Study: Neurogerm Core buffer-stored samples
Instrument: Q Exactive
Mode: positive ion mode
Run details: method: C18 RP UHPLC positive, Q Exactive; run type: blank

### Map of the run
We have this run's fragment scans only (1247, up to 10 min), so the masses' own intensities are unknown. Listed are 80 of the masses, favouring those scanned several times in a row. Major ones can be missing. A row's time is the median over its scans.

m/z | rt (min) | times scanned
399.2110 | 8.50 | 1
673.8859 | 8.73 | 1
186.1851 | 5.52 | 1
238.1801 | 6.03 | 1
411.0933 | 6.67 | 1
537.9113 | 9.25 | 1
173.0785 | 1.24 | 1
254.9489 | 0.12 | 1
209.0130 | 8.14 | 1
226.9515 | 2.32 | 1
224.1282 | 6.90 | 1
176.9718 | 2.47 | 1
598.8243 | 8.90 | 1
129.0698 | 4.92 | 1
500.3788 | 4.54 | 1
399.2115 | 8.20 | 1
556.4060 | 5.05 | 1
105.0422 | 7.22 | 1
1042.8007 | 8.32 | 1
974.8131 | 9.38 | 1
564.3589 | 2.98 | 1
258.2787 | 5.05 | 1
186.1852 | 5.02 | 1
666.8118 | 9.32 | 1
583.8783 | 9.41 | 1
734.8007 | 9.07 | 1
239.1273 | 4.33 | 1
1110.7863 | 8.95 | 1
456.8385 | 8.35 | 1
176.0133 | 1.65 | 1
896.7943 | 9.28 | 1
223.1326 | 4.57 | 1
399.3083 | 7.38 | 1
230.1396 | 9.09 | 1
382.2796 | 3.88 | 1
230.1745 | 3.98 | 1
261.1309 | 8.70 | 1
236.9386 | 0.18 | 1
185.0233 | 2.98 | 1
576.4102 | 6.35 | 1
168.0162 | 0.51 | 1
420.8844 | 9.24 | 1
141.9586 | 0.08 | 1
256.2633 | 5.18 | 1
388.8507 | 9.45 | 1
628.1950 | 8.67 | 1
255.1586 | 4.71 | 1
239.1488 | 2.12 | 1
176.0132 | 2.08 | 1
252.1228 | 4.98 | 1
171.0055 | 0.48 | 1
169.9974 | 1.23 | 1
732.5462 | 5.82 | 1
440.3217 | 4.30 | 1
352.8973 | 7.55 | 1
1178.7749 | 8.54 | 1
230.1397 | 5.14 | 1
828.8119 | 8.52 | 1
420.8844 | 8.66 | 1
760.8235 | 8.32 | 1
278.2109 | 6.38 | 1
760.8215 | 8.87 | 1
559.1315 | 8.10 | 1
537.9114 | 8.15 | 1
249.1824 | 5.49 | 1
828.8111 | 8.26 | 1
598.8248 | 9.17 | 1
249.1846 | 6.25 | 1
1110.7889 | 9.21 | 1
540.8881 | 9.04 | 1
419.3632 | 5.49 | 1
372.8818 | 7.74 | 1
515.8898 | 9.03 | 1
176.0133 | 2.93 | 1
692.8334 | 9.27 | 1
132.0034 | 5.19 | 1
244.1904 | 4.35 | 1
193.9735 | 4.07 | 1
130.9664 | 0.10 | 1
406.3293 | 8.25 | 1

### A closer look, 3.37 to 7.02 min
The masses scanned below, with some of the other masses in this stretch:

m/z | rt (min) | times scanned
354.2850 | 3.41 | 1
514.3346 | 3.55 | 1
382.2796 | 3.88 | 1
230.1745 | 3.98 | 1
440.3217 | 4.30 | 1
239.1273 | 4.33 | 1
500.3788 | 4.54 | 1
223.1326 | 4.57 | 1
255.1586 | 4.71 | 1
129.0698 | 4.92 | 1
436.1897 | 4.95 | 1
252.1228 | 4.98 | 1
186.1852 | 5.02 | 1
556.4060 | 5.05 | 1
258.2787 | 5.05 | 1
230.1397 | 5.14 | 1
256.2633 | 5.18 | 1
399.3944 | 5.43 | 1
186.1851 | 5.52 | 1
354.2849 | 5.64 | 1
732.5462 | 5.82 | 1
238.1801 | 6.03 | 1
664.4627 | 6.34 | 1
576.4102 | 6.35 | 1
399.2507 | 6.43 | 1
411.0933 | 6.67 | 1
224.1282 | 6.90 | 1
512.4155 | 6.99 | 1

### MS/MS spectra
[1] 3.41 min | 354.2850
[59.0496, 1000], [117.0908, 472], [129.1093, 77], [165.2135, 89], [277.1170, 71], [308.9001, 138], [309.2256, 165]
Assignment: Ion C17H40NO6+, likely [M+NH4]+ of C17H36O6; structure open. Class: Organooxygen compounds.
Ranked candidates for C17H36O6 [M+NH4]+:
0.46 CCOCC(C)OCC(C)OCC(C)OCC(C)OCC(C)O
0.29 CCOC(C)COC(C)COC(C)COC(C)COC(C)CO
0.25 something else
Peaks:
309.2256 = C15H33O6+
117.0908 = C6H13O2+
59.0496 = C3H7O+

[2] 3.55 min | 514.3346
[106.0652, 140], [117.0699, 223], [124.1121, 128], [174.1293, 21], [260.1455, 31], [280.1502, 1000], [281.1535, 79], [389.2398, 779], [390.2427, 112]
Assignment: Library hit: Maraviroc; C29H41F2N5O; [M+H]+; Cc1nnc(C(C)C)n1C1CC2CCC(C1)N2CCC(NC(=O)C1CCC(F)(F)CC1)c1ccccc1. Stereochemistry is not determined. (Alkaloids and derivatives > Tropane alkaloids).
Peaks:
260.1455 = C16H19FNO+
124.1121 = C8H14N+
117.0699 = C9H9+

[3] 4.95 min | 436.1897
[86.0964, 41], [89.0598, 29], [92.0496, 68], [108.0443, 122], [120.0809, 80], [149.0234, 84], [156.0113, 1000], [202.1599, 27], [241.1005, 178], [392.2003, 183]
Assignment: Ion C21H30N3O5S+, likely [M+H]+ of C21H29N3O5S; structure open. Class: Benzene and substituted derivatives.
Ranked candidates for C21H29N3O5S [M+H]+:
0.61 CC(C)CN(CC(O)C(Cc1ccccc1)NC(=O)O)S(=O)(=O)c1ccc(N)cc1
0.39 something else
Peaks:
392.2003 = C20H30N3O3S+
156.0113 = C6H6NO2S+
149.0234 = C8H5O3+
120.0809 = C8H10N+
108.0443 = C6H6NO+
92.0496 = C6H6N+
86.0964 = C5H12N+

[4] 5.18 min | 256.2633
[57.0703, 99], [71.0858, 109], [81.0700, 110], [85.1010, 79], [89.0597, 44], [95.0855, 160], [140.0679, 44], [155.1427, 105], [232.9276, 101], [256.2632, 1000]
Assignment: The ion is C16H34NO+.
Peaks:
256.2632 = C16H34NO+ precursor
155.1427 = C10H19O+
95.0855 = C7H11+
85.1010 = C6H13+
81.0700 = C6H9+
71.0858 = C5H11+
57.0703 = C4H9+

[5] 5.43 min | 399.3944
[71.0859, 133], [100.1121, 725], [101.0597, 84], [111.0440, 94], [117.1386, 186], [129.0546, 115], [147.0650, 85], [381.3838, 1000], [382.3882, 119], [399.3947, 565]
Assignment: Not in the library, but it fragments like 3-hydroxyoctadecanoyl amylamine (CCCCCCCCCCCCCCCC(O)CC(=O)NCCCCC) offset by +29.0265 = +CH3N. Likely C24H50N2O2, observed as [M+H]+. The scaffold is a hypothesis.
Peaks:
399.3947 = C24H51N2O2+ precursor
381.3838 = C24H49N2O+
117.1386 = C6H17N2+
100.1121 = C6H14N+
71.0859 = C5H11+

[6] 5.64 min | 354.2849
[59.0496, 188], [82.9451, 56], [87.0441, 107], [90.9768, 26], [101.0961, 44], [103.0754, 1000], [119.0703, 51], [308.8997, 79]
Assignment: Ion C17H40NO6+, likely [M+NH4]+ of C17H36O6; structure open. Class: Organooxygen compounds.
Ranked candidates for C17H36O6 [M+NH4]+:
0.32 CCCCOCCOCCOCOCCOCCOCCCC
0.68 something else
Peaks:
119.0703 = C5H11O3+
103.0754 = C5H11O2+
101.0961 = C6H13O+
87.0441 = C4H7O2+
59.0496 = C3H7O+

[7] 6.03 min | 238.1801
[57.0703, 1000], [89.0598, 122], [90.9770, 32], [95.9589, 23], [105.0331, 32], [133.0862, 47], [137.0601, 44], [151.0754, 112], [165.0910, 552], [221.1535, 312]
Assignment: The ion is C14H24NO2+.
Peaks:
221.1535 = C14H21O2+
165.0910 = C10H13O2+
151.0754 = C9H11O2+
137.0601 = C8H9O2+
57.0703 = C4H9+

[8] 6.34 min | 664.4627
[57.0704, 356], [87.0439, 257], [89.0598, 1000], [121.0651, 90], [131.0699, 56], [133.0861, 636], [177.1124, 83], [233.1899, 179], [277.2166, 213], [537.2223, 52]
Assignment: Ion C34H66NO11+, likely [M+NH4]+ of C34H62O11; structure open.
Ranked candidates for C34H62O11 [M+NH4]+:
0.48 Oxtoxynol-10, CC(C)(C)CC(C)(C)c1ccc(OCCOCCOCCOCCOCCOCCOCCOCCOCCOCCO)cc1
0.10 CCCCCCCCc1ccc(OCCOCCOCCOCCOCCOCCOCCOCCOCCOCCO)cc1
0.42 something else
Peaks:
277.2166 = C18H29O2+
233.1899 = C16H25O+
177.1124 = C8H17O4+
133.0861 = C6H13O3+
131.0699 = C6H11O3+
121.0651 = C8H9O+
89.0598 = C4H9O2+
87.0439 = C4H7O2+
57.0704 = C4H9+

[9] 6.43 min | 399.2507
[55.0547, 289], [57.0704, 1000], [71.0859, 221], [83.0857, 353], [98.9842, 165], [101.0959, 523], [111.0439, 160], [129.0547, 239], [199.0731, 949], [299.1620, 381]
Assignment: The ion is C18H40O7P+. Class: Organic phosphoric acids and derivatives.
Peaks:
299.1620 = C12H28O6P+
199.0731 = C6H16O5P+
129.0547 = C6H9O3+
111.0439 = C6H7O2+
101.0959 = C6H13O+
98.9842 = H4O4P+
83.0857 = C6H11+
71.0859 = C5H11+
57.0704 = C4H9+
55.0547 = C4H7+

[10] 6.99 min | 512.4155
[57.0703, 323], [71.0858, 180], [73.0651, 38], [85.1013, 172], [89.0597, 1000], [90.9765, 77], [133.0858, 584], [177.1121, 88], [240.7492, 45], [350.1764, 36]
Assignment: Ion C26H58NO8+, likely [M+NH4]+ of C26H54O8; structure open. Class: Organooxygen compounds.
Ranked candidates for C26H54O8 [M+NH4]+:
0.53 Dodecylheptaglycol, CCCCCCCCCCCCOCCOCCOCCOCCOCCOCCOCCO
0.47 something else
Peaks:
177.1121 = C8H17O4+
133.0858 = C6H13O3+
89.0597 = C4H9O2+
85.1013 = C6H13+
71.0858 = C5H11+
57.0703 = C4H9+

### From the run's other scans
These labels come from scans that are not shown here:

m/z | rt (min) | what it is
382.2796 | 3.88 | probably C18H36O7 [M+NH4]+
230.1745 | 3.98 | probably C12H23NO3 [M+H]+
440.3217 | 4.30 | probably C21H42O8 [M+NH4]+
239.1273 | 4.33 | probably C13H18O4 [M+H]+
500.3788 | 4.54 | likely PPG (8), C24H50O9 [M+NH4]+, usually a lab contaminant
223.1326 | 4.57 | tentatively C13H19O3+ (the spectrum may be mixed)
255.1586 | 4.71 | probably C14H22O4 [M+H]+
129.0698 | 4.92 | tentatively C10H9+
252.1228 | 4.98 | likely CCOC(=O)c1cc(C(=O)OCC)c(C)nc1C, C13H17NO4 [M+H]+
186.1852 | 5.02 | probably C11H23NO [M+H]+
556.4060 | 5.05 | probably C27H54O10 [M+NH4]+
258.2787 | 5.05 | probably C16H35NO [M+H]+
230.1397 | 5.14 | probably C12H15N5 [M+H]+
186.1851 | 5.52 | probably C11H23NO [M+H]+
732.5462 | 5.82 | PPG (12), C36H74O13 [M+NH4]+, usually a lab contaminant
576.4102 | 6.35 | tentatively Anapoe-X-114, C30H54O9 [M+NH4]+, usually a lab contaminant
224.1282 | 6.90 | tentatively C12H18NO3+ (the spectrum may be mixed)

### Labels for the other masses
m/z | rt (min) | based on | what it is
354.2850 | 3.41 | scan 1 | probably C17H36O6 [M+NH4]+
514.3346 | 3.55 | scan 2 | putatively Maraviroc, C29H41F2N5O [M+H]+
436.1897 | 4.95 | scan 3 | probably C21H29N3O5S [M+H]+
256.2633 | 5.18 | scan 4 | C16H34NO+
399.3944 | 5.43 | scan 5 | probably C24H50N2O2 [M+H]+
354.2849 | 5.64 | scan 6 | probably C17H36O6 [M+NH4]+
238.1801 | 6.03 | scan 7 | C14H24NO2+
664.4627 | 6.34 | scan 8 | probably C34H62O11 [M+NH4]+, in a PEG-type series, so probably a contaminant
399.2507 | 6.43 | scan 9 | C18H40O7P+
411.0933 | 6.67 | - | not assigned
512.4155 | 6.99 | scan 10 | probably C26H54O8 [M+NH4]+